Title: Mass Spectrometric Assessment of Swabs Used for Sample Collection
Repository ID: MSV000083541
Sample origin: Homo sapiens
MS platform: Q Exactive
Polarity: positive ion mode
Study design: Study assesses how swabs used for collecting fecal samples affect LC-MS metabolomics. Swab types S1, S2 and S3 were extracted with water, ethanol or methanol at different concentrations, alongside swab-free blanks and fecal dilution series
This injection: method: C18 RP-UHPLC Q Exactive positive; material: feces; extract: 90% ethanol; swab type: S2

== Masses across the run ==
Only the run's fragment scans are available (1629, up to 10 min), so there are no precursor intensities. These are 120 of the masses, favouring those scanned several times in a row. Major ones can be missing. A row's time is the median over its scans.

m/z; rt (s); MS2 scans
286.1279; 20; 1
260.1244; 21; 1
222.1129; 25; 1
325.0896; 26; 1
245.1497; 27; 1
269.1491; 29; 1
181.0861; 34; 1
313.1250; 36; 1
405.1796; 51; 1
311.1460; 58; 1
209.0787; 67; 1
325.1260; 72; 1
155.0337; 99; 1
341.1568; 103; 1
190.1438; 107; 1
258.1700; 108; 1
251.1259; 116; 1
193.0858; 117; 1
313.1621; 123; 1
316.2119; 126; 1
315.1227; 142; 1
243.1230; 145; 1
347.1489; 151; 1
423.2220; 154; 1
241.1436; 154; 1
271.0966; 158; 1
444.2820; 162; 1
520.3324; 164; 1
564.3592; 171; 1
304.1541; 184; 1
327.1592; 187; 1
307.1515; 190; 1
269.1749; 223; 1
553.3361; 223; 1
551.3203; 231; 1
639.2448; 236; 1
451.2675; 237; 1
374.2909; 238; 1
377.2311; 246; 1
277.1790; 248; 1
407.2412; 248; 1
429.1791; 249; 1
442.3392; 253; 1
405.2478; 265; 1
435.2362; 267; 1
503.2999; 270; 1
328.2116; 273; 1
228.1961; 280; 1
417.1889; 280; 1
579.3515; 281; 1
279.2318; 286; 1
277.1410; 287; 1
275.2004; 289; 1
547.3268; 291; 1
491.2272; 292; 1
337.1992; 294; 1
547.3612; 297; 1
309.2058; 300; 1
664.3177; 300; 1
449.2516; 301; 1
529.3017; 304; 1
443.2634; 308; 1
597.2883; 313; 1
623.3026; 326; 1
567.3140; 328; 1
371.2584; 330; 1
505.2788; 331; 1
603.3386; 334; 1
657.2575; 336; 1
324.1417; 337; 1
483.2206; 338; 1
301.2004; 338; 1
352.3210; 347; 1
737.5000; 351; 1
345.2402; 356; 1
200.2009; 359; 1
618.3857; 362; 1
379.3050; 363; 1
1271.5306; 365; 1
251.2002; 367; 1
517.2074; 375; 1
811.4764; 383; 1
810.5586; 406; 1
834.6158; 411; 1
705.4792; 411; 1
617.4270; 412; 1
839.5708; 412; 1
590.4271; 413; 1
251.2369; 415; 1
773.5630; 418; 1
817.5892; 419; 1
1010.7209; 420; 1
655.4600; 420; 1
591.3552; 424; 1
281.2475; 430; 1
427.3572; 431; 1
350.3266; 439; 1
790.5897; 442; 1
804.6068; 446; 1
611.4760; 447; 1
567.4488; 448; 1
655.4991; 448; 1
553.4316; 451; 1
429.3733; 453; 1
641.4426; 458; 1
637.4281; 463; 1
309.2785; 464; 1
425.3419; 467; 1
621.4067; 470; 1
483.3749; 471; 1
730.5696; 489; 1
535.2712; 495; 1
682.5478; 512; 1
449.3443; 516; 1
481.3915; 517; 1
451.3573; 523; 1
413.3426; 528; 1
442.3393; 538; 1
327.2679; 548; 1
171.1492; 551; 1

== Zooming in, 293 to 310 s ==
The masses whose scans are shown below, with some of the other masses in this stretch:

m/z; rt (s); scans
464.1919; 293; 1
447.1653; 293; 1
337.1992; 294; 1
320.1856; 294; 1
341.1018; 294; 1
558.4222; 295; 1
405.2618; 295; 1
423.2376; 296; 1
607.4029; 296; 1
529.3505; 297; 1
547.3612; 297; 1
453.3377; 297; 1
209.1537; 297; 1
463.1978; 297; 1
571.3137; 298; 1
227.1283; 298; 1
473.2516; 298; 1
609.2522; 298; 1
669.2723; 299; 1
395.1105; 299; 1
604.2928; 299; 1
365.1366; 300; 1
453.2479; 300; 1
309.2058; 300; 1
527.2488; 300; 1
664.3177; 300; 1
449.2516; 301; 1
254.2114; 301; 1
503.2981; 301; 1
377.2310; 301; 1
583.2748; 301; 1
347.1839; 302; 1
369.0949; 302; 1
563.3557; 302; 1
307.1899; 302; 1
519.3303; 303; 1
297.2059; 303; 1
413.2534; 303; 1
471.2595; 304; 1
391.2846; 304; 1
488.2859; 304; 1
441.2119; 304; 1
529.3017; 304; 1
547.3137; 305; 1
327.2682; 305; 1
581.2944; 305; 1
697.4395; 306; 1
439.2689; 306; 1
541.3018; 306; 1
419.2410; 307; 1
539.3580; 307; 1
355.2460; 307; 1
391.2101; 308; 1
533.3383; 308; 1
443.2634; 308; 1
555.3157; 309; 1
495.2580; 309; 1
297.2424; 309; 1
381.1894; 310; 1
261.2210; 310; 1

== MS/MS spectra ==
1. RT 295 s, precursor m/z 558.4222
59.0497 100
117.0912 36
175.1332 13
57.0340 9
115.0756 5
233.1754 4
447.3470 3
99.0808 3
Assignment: Best structure, with high confidence: PPG (9), CC(O)COC(C)COC(C)COC(C)COC(C)COC(C)COC(C)COC(C)COC(C)CO (C27H56O10, [M+NH4]+). Class: Organooxygen compounds.
Peak formulas, by exact mass: 57.0340 = C3H5O+; 59.0497 = C3H7O+; 115.0756 = C6H11O2+; 117.0912 = C6H13O2+; 175.1332 = C9H19O3+
Ranked candidates for C27H56O10 [M+NH4]+: 97% PPG (9), CC(O)COC(C)COC(C)COC(C)COC(C)COC(C)COC(C)COC(C)COC(C)CO; 3% none of these

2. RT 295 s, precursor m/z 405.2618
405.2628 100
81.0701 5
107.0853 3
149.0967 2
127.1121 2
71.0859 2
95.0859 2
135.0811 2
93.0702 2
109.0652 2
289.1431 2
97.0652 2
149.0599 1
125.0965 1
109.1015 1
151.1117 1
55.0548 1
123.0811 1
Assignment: Tentative composition C22H38NaO5+. This scan alone may not settle the call.
Peak formulas, by exact mass: 55.0548 = C4H7+; 71.0859 = C5H11+; 81.0701 = C6H9+; 93.0702 = C7H9+; 95.0859 = C7H11+; 97.0652 = C6H9O+; 107.0853 = C8H11+; 109.0652 = C7H9O+; 109.1015 = C8H13+; 123.0811 = C8H11O+; 125.0965 = C8H13O+; 127.1121 = C8H15O+; 135.0811 = C9H11O+; 149.0599 = C9H9O2+; 149.0967 = C10H13O+; 151.1117 = C10H15O+; 405.2628 = C22H38NaO5+ (precursor)
Ranked candidates for C22H38O5 [M+Na]+: 19% 15(R)-15-methyl Prostaglandin F2-alpha methyl ester, CCCCCC(C)(O)C=CC1C(O)CC(O)C1CC=CCCCC(=O)OC; 81% none of these

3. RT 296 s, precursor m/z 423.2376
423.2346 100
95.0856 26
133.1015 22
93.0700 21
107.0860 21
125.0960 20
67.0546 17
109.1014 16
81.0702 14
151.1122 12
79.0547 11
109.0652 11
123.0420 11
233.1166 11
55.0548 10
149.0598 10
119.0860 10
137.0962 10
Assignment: Tentative formulas, best first: C23H35O7+ 0.85. Top candidate: [M+H]+ of C23H34O7. If C23H35O7+: peaks explained: 233.1166 C14H17O3+, 151.1122 C10H15O+, 149.0598 C9H9O2+, 137.0962 C9H13O+, 133.1015 C10H13+, 125.0960 C8H13O+, 119.0860 C9H11+, 109.1014 C8H13+, 109.0652 C7H9O+, 107.0860 C8H11+, 95.0856 C7H11+, 93.0700 C7H9+, 81.0702 C6H9+, 79.0547 C6H7+, 67.0546 C5H7+, 55.0548 C4H7+.

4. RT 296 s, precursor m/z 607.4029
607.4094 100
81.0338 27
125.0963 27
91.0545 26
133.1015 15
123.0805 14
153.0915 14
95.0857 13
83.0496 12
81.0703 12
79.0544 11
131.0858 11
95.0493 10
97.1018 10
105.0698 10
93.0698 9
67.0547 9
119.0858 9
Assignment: Low-mass fragments fit 133.1015 C10H13+, 131.0858 C10H11+, 125.0963 C8H13O+, 123.0805 C8H11O+, 119.0858 C9H11+, 105.0698 C8H9+, 97.1018 C7H13+, 95.0857 C7H11+, 95.0493 C6H7O+, 93.0698 C7H9+, 91.0545 C7H7+, 83.0496 C5H7O+, 81.0703 C6H9+, 81.0338 C5H5O+, 79.0544 C6H7+, 67.0547 C5H7+.

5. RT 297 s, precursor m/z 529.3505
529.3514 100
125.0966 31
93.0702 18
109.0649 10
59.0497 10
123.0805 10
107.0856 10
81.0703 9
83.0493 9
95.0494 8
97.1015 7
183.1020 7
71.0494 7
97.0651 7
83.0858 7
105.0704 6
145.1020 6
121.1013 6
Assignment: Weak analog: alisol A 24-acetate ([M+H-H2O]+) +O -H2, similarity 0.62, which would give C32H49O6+. Low-mass fragments fit 145.1020 C11H13+, 125.0966 C8H13O+, 123.0805 C8H11O+, 121.1013 C9H13+, 109.0649 C7H9O+, 107.0856 C8H11+, 105.0704 C8H9+, 97.1015 C7H13+, 97.0651 C6H9O+, 95.0494 C6H7O+, 93.0702 C7H9+, 83.0858 C6H11+, 83.0493 C5H7O+, 81.0703 C6H9+, 71.0494 C4H7O+, 59.0497 C3H7O+.

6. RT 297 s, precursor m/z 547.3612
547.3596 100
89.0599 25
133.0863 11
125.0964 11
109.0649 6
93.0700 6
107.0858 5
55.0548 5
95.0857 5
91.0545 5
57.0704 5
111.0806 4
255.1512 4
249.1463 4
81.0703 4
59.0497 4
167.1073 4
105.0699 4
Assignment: Tentative formulas, best first: C30H52NaO7+ 0.30; C32H51O7+ 0.19. Low-mass fragments fit 167.1073 C10H15O2+, 133.0863 C6H13O3+, 125.0964 C8H13O+, 111.0806 C7H11O+, 109.0649 C7H9O+, 107.0858 C8H11+, 105.0699 C8H9+, 95.0857 C7H11+, 93.0700 C7H9+, 91.0545 C7H7+, 89.0599 C4H9O2+, 81.0703 C6H9+, 59.0497 C3H7O+, 57.0704 C4H9+, 55.0548 C4H7+.

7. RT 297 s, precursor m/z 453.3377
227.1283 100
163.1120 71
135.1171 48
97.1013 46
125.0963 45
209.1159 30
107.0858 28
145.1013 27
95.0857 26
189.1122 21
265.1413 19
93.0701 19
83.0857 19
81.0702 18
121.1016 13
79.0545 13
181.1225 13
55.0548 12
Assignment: Tentative composition C30H45O3+.
Peak formulas, by exact mass: 55.0548 = C4H7+; 79.0545 = C6H7+; 81.0702 = C6H9+; 83.0857 = C6H11+; 93.0701 = C7H9+; 95.0857 = C7H11+; 97.1013 = C7H13+; 107.0858 = C8H11+; 121.1016 = C9H13+; 125.0963 = C8H13O+; 135.1171 = C10H15+; 145.1013 = C11H13+; 163.1120 = C11H15O+; 181.1225 = C11H17O2+

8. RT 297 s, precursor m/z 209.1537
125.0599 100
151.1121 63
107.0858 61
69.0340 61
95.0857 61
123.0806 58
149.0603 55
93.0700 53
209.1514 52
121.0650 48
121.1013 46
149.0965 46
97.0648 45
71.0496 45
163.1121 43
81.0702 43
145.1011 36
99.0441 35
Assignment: The ion is C13H21O2+.
Peak formulas, by exact mass: 69.0340 = C4H5O+; 71.0496 = C4H7O+; 81.0702 = C6H9+; 93.0700 = C7H9+; 95.0857 = C7H11+; 97.0648 = C6H9O+; 99.0441 = C5H7O2+; 107.0858 = C8H11+; 121.0650 = C8H9O+; 121.1013 = C9H13+; 123.0806 = C8H11O+; 125.0599 = C7H9O2+; 145.1011 = C11H13+; 149.0965 = C10H13O+; 151.1121 = C10H15O+; 163.1121 = C11H15O+

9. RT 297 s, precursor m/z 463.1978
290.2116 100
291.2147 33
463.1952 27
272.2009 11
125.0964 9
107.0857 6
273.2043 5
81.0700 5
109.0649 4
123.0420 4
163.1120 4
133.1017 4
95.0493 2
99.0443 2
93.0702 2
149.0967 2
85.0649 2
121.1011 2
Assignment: Low-mass fragments fit 125.0964 C8H13O+, 107.0857 C8H11+.

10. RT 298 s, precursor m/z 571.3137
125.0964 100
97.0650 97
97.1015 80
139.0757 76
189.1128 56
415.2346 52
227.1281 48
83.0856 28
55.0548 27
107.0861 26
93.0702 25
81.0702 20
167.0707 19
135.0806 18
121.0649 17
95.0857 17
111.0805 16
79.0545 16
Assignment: C29H47O11+; most likely C29H46O11 as [M+H]+. No structure assigned.
Peak formulas, by exact mass: 55.0548 = C4H7+; 79.0545 = C6H7+; 81.0702 = C6H9+; 83.0856 = C6H11+; 93.0702 = C7H9+; 95.0857 = C7H11+; 97.0650 = C6H9O+; 97.1015 = C7H13+; 107.0861 = C8H11+; 111.0805 = C7H11O+; 121.0649 = C8H9O+; 125.0964 = C8H13O+; 135.0806 = C9H11O+; 139.0757 = C8H11O2+; 167.0707 = C9H11O3+; 189.1128 = C9H17O4+; 227.1281 = C12H19O4+; 415.2346 = C21H35O8+

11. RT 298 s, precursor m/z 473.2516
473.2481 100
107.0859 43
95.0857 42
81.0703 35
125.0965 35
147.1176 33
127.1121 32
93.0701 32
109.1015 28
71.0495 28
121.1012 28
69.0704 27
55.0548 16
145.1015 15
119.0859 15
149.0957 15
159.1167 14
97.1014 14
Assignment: Tentative formulas, best first: C27H37O7+ 0.20. Low-mass fragments fit 159.1167 C12H15+, 147.1176 C11H15+, 145.1015 C11H13+, 127.1121 C8H15O+, 125.0965 C8H13O+, 121.1012 C9H13+, 119.0859 C9H11+, 109.1015 C8H13+, 107.0859 C8H11+, 97.1014 C7H13+, 95.0857 C7H11+, 93.0701 C7H9+, 81.0703 C6H9+, 71.0495 C4H7O+, 69.0704 C5H9+, 55.0548 C4H7+.

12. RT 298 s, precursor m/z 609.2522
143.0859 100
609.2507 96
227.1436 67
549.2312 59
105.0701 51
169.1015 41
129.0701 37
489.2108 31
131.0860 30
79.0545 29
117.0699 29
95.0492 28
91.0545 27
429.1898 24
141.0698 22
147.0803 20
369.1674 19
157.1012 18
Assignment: C28H42NaO13+; most likely C28H42O13 as [M+Na]+. No structure assigned.
Peak formulas, by exact mass: 79.0545 = C6H7+; 91.0545 = C7H7+; 95.0492 = C6H7O+; 105.0701 = C8H9+; 117.0699 = C9H9+; 129.0701 = C10H9+; 131.0860 = C10H11+; 141.0698 = C11H9+; 143.0859 = C11H11+; 147.0803 = C10H11O+; 157.1012 = C12H13+; 169.1015 = C13H13+; 227.1436 = C16H19O+; 369.1674 = C20H26NaO5+; 429.1898 = C22H30NaO7+; 549.2312 = C26H38NaO11+; 609.2507 = C28H42NaO13+ (precursor)

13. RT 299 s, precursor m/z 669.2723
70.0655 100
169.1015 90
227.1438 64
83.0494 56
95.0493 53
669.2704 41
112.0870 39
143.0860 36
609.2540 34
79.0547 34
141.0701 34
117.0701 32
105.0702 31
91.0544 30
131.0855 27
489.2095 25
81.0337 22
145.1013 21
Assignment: Losses from the precursor: C2H4O2 to 609.2540, C6H12O6 to 489.2095. Low-mass fragments fit 169.1015 C13H13+, 145.1013 C11H13+, 143.0860 C11H11+, 141.0701 C11H9+, 131.0855 C10H11+, 117.0701 C9H9+, 112.0870 C5H10N3+, 105.0702 C8H9+, 95.0493 C6H7O+, 91.0544 C7H7+, 83.0494 C5H7O+, 81.0337 C5H5O+, 79.0547 C6H7+, 70.0655 C4H8N+.

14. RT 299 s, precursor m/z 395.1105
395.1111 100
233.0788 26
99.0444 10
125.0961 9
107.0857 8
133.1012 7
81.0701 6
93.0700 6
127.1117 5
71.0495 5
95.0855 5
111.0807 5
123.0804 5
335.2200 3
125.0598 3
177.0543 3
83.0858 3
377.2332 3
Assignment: Likely COc1cc(C(=O)C2(C)OC2(C)C(=O)c2ccc(O)c(OC)c2)ccc1O or a close isomer (C20H20O7, [M+Na]+).
Peak formulas, by exact mass: 71.0495 = C4H7O+; 81.0701 = C6H9+; 83.0858 = C6H11+; 93.0700 = C7H9+; 95.0855 = C7H11+; 99.0444 = C5H7O2+; 107.0857 = C8H11+; 111.0807 = C7H11O+; 123.0804 = C8H11O+; 125.0598 = C7H9O2+; 125.0961 = C8H13O+; 127.1117 = C8H15O+; 133.1012 = C10H13+; 177.0543 = C10H9O3+; 233.0788 = C11H14NaO4+; 395.1111 = C20H20NaO7+ (precursor)
Ranked candidates for C20H20O7 [M+Na]+: 20% COc1cc(C(=O)C2(C)OC2(C)C(=O)c2ccc(O)c(OC)c2)ccc1O; 80% none of these

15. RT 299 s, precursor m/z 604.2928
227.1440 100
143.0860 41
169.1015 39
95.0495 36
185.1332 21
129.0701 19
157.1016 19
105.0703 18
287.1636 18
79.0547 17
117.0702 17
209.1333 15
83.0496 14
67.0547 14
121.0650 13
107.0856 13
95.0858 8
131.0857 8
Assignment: C28H46NO13+; most likely C28H42O13 as [M+NH4]+. No structure assigned.
Peak formulas, by exact mass: 67.0547 = C5H7+; 79.0547 = C6H7+; 83.0496 = C5H7O+; 95.0495 = C6H7O+; 95.0858 = C7H11+; 105.0703 = C8H9+; 107.0856 = C8H11+; 117.0702 = C9H9+; 121.0650 = C8H9O+; 129.0701 = C10H9+; 131.0857 = C10H11+; 143.0860 = C11H11+; 157.1016 = C12H13+; 169.1015 = C13H13+; 185.1332 = C14H17+; 209.1333 = C16H17+; 227.1440 = C16H19O+; 287.1636 = C18H23O3+

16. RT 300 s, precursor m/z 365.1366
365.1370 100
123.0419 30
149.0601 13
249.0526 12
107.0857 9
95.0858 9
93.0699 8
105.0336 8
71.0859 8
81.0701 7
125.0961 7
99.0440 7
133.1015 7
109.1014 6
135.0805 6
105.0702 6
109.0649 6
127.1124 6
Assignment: Tentative composition C20H22NaO5+.
Peak formulas, by exact mass: 71.0859 = C5H11+; 81.0701 = C6H9+; 93.0699 = C7H9+; 95.0858 = C7H11+; 99.0440 = C5H7O2+; 105.0336 = C7H5O+; 105.0702 = C8H9+; 107.0857 = C8H11+; 109.0649 = C7H9O+; 109.1014 = C8H13+; 123.0419 = C5H8NaO2+; 125.0961 = C8H13O+; 127.1124 = C8H15O+; 133.1015 = C10H13+; 135.0805 = C9H11O+; 149.0601 = C9H9O2+; 249.0526 = C14H10NaO3+; 365.1370 = C20H22NaO5+ (precursor)

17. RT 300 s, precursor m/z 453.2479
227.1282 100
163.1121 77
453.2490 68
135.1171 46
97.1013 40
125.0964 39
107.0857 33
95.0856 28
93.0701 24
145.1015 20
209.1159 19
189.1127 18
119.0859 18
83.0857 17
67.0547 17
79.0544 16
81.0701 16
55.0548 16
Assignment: Tentative composition C22H38NaO8+. Another ion of the same compound would help confirm this.
Peak formulas, by exact mass: 55.0548 = C4H7+; 67.0547 = C5H7+; 79.0544 = C6H7+; 81.0701 = C6H9+; 83.0857 = C6H11+; 93.0701 = C7H9+; 95.0856 = C7H11+; 97.1013 = C7H13+; 107.0857 = C8H11+; 119.0859 = C9H11+; 125.0964 = C8H13O+; 135.1171 = C10H15+; 145.1015 = C11H13+; 163.1121 = C11H15O+; 189.1127 = C9H17O4+; 209.1159 = C10H18NaO3+; 227.1282 = C12H19O4+; 453.2490 = C22H38NaO8+ (precursor)

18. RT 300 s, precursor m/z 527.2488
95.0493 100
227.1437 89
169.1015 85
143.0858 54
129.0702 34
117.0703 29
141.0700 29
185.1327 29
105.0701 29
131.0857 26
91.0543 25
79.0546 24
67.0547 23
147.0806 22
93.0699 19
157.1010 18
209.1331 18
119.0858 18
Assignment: C26H39O11+; most likely C26H38O11 as [M+H]+. No structure assigned.
Peak formulas, by exact mass: 67.0547 = C5H7+; 79.0546 = C6H7+; 91.0543 = C7H7+; 93.0699 = C7H9+; 95.0493 = C6H7O+; 105.0701 = C8H9+; 117.0703 = C9H9+; 119.0858 = C9H11+; 129.0702 = C10H9+; 131.0857 = C10H11+; 141.0700 = C11H9+; 143.0858 = C11H11+; 147.0806 = C10H11O+; 157.1010 = C12H13+; 169.1015 = C13H13+; 185.1327 = C14H17+; 209.1331 = C16H17+; 227.1437 = C16H19O+

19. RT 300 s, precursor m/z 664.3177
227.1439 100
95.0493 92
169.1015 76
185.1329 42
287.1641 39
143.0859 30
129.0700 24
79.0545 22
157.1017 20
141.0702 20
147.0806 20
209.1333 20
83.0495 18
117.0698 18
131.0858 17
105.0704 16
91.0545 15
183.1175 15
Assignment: C30H50NO15+; most likely C30H46O15 as [M+NH4]+. No structure assigned.
Peak formulas, by exact mass: 79.0545 = C6H7+; 83.0495 = C5H7O+; 91.0545 = C7H7+; 95.0493 = C6H7O+; 105.0704 = C8H9+; 117.0698 = C9H9+; 129.0700 = C10H9+; 131.0858 = C10H11+; 141.0702 = C11H9+; 143.0859 = C11H11+; 147.0806 = C10H11O+; 157.1017 = C12H13+; 169.1015 = C13H13+; 183.1175 = C14H15+; 185.1329 = C14H17+; 209.1333 = C16H17+; 227.1439 = C16H19O+; 287.1641 = C18H23O3+

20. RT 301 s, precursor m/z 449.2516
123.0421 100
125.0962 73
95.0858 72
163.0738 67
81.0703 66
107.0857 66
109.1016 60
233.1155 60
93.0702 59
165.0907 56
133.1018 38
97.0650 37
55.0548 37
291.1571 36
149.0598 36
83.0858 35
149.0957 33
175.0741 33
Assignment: Tentative formulas, best first: C23H38NaO7+ 0.09. Low-mass fragments fit 133.1018 C10H13+, 125.0962 C8H13O+, 109.1016 C8H13+, 107.0857 C8H11+, 97.0650 C6H9O+, 95.0858 C7H11+, 93.0702 C7H9+, 83.0858 C6H11+, 81.0703 C6H9+, 55.0548 C4H7+.

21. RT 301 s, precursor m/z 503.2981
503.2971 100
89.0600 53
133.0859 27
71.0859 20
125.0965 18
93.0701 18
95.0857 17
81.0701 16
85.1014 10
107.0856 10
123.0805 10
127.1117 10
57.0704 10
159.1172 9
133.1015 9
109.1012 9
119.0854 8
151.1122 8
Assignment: Tentative composition C22H48O10P+. The call may need more than this one scan.
Peak formulas, by exact mass: 57.0704 = C4H9+; 71.0859 = C5H11+; 81.0701 = C6H9+; 85.1014 = C6H13+; 89.0600 = C4H9O2+; 93.0701 = C7H9+; 95.0857 = C7H11+; 107.0856 = C8H11+; 109.1012 = C8H13+; 119.0854 = C9H11+; 123.0805 = C8H11O+; 125.0965 = C8H13O+; 127.1117 = C8H15O+; 133.0859 = C6H13O3+; 133.1015 = C10H13+; 151.1122 = C10H15O+; 159.1172 = C12H15+; 503.2971 = C22H48O10P+ (precursor)
Ranked candidates for C22H47O10P [M+H]+: 10% CCCCOCCOCCOP(=O)(OCCOCCOCCC)OCCOCCOCCC (in silico); 90% none of these

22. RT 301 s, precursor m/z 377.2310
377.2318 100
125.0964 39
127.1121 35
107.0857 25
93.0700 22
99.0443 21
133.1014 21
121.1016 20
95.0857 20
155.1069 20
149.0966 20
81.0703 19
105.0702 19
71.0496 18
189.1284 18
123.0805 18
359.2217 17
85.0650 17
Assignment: Tentative composition C22H33O5+.
Peak formulas, by exact mass: 71.0496 = C4H7O+; 81.0703 = C6H9+; 85.0650 = C5H9O+; 93.0700 = C7H9+; 95.0857 = C7H11+; 99.0443 = C5H7O2+; 105.0702 = C8H9+; 107.0857 = C8H11+; 121.1016 = C9H13+; 123.0805 = C8H11O+; 125.0964 = C8H13O+; 127.1121 = C8H15O+; 133.1014 = C10H13+; 149.0966 = C10H13O+; 155.1069 = C9H15O2+; 189.1284 = C13H17O+; 359.2217 = C22H31O4+; 377.2318 = C22H33O5+ (precursor)

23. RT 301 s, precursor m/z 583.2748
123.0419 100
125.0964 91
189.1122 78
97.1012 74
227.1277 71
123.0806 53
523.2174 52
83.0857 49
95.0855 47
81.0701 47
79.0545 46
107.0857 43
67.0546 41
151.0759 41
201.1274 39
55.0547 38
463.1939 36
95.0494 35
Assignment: Tentative composition C27H44NaO12+. Another ion of the same compound would help confirm this.
Peak formulas, by exact mass: 55.0547 = C4H7+; 67.0546 = C5H7+; 79.0545 = C6H7+; 81.0701 = C6H9+; 83.0857 = C6H11+; 95.0494 = C6H7O+; 95.0855 = C7H11+; 97.1012 = C7H13+; 107.0857 = C8H11+; 123.0419 = C5H8NaO2+; 123.0806 = C8H11O+; 125.0964 = C8H13O+; 151.0759 = C9H11O2+; 189.1122 = C9H17O4+; 201.1274 = C14H17O+; 227.1277 = C12H19O4+; 463.1939 = C22H32NaO9+; 523.2174 = C24H36NaO11+

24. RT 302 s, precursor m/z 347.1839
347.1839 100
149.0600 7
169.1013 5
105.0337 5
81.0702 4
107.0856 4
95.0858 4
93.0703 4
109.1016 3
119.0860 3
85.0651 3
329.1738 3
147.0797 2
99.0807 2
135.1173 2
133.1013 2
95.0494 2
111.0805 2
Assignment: Tentative formulas, best first: C20H27O5+ 0.75. If C20H27O5+: assigned product ions: 169.1013 C13H13+, 149.0600 C9H9O2+, 135.1173 C10H15+, 133.1013 C10H13+, 119.0860 C9H11+, 111.0805 C7H11O+, 109.1016 C8H13+, 107.0856 C8H11+, 105.0337 C7H5O+, 99.0807 C6H11O+, 95.0858 C7H11+, 95.0494 C6H7O+, 93.0703 C7H9+, 85.0651 C5H9O+, 81.0702 C6H9+. Losses from the precursor: H2O to 329.1738.

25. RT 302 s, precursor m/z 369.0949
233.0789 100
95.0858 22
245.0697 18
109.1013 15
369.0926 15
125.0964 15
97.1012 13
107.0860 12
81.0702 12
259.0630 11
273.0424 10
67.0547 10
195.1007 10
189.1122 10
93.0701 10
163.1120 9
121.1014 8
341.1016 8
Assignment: Tentative composition C18H18NaO7+.
Peak formulas, by exact mass: 67.0547 = C5H7+; 81.0702 = C6H9+; 93.0701 = C7H9+; 95.0858 = C7H11+; 97.1012 = C7H13+; 107.0860 = C8H11+; 109.1013 = C8H13+; 121.1014 = C9H13+; 125.0964 = C8H13O+; 163.1120 = C11H15O+; 233.0789 = C11H14NaO4+; 341.1016 = C17H18NaO6+; 369.0926 = C18H18NaO7+ (precursor)

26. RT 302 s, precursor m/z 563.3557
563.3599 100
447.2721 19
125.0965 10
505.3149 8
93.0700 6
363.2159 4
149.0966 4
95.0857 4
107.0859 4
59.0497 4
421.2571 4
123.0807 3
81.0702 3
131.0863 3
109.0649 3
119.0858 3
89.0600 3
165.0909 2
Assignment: Low-mass fragments fit 149.0966 C10H13O+, 131.0863 C10H11+, 125.0965 C8H13O+, 123.0807 C8H11O+, 119.0858 C9H11+, 109.0649 C7H9O+, 107.0859 C8H11+, 95.0857 C7H11+, 93.0700 C7H9+, 89.0600 C4H9O2+, 81.0702 C6H9+, 59.0497 C3H7O+.

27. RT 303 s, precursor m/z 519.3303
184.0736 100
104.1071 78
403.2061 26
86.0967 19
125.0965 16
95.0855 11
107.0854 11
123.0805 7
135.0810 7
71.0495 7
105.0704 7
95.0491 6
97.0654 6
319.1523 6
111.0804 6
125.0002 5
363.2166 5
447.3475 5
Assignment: Low-mass fragments fit 135.0810 C9H11O+, 125.0965 C8H13O+, 123.0805 C8H11O+, 111.0804 C7H11O+, 107.0854 C8H11+, 105.0704 C8H9+, 104.1071 C5H14NO+, 97.0654 C6H9O+, 95.0855 C7H11+, 95.0491 C6H7O+, 86.0967 C5H12N+, 71.0495 C4H7O+.

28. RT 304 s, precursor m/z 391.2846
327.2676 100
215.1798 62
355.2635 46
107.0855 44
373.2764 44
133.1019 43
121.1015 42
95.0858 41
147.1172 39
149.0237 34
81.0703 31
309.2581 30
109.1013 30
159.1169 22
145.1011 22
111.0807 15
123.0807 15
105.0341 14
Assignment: The ion is C24H39O4+.
Peak formulas, by exact mass: 81.0703 = C6H9+; 95.0858 = C7H11+; 105.0341 = C7H5O+; 107.0855 = C8H11+; 109.1013 = C8H13+; 111.0807 = C7H11O+; 121.1015 = C9H13+; 123.0807 = C8H11O+; 133.1019 = C10H13+; 145.1011 = C11H13+; 147.1172 = C11H15+; 149.0237 = C8H5O3+; 159.1169 = C12H15+; 215.1798 = C16H23+; 309.2581 = C23H33+; 327.2676 = C23H35O+; 355.2635 = C24H35O2+

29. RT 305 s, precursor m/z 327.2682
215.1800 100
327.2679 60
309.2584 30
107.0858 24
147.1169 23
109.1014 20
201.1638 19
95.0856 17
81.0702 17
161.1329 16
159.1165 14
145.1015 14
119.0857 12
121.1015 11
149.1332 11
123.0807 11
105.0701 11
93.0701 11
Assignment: The ion is C23H35O+. Class: Steroids and steroid derivatives.
Peak formulas, by exact mass: 81.0702 = C6H9+; 93.0701 = C7H9+; 95.0856 = C7H11+; 105.0701 = C8H9+; 107.0858 = C8H11+; 109.1014 = C8H13+; 119.0857 = C9H11+; 121.1015 = C9H13+; 123.0807 = C8H11O+; 145.1015 = C11H13+; 147.1169 = C11H15+; 149.1332 = C11H17+; 159.1165 = C12H15+; 161.1329 = C12H17+; 201.1638 = C15H21+; 215.1800 = C16H23+; 309.2584 = C23H33+; 327.2679 = C23H35O+ (precursor)

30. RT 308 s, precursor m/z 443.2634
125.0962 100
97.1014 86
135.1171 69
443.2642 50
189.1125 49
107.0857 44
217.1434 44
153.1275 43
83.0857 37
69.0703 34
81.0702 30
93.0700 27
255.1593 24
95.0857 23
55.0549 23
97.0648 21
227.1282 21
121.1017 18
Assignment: The ion is C23H39O8+.
Peak formulas, by exact mass: 55.0549 = C4H7+; 69.0703 = C5H9+; 81.0702 = C6H9+; 83.0857 = C6H11+; 93.0700 = C7H9+; 95.0857 = C7H11+; 97.0648 = C6H9O+; 97.1014 = C7H13+; 107.0857 = C8H11+; 121.1017 = C9H13+; 125.0962 = C8H13O+; 135.1171 = C10H15+; 153.1275 = C10H17O+; 189.1125 = C9H17O4+; 217.1434 = C11H21O4+; 227.1282 = C12H19O4+; 255.1593 = C14H23O4+; 443.2642 = C23H39O8+ (precursor)

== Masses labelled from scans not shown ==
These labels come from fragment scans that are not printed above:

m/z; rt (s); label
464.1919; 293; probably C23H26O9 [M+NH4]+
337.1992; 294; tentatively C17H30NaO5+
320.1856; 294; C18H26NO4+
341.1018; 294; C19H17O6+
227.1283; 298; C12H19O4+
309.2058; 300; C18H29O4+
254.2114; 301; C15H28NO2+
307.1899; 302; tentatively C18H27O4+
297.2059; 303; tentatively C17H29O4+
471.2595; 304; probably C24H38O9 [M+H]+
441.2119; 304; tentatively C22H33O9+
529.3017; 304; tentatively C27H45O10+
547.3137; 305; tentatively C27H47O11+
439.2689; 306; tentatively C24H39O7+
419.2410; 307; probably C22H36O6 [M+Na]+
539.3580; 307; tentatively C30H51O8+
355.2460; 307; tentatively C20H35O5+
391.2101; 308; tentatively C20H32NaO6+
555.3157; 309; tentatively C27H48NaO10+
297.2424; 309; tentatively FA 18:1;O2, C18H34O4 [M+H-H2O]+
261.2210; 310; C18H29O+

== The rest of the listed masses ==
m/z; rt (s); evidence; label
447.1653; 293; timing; probably [M+H]+ of the molecule that gives 464.1919 (C23H26O9)
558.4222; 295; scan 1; PPG (9), C27H56O10 [M+NH4]+, usually a lab contaminant
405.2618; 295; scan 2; tentatively C22H38NaO5+
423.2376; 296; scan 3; unknown
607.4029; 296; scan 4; unknown
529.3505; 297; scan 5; unknown
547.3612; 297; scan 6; unknown
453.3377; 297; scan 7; tentatively C30H45O3+
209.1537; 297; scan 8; C13H21O2+
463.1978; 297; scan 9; unknown
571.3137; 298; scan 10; probably C29H46O11 [M+H]+
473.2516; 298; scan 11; unknown
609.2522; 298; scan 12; probably C28H42O13 [M+Na]+
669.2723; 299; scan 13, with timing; probably [M+Na]+ of the molecule that gives 664.3177 (C30H46O15)
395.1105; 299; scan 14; likely COc1cc(C(=O)C2(C)OC2(C)C(=O)c2ccc(O)c(OC)c2)ccc1O or an isomer, C20H20O7 [M+Na]+
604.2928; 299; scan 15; probably C28H42O13 [M+NH4]+
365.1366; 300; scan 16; tentatively C20H22NaO5+
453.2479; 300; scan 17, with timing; tentatively C22H38NaO8+, though it may just be [M+H-H2O]+ of the molecule that gives 471.2595 (C24H38O9)
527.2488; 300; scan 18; probably C26H38O11 [M+H]+
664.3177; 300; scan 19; probably C30H46O15 [M+NH4]+
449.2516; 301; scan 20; unknown
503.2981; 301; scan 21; tentatively C22H48O10P+
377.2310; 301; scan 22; tentatively C22H33O5+
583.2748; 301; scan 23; tentatively C27H44NaO12+
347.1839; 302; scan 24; unknown
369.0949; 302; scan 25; tentatively C18H18NaO7+
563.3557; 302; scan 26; unknown
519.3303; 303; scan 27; unknown
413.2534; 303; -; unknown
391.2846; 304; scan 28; C24H39O4+
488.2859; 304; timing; probably [M+NH4]+ of the molecule that gives 471.2595 (C24H38O9)
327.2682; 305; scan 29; C23H35O+
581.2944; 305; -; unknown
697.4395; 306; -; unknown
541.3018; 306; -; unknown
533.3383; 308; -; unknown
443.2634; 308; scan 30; C23H39O8+
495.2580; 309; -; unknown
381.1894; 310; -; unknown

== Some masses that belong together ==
- At 293 s, 2 masses probably come from one molecule, C23H26O9: 464.1919 [M+NH4]+ and 447.1653 [M+H]+.
- At 300 s, 2 masses probably come from one molecule, C30H46O15: 664.3177 [M+NH4]+ and 669.2723 [M+Na]+.
- At 304 s, 2 masses probably come from one molecule, C24H38O9: 471.2595 [M+H]+ and 488.2859 [M+NH4]+.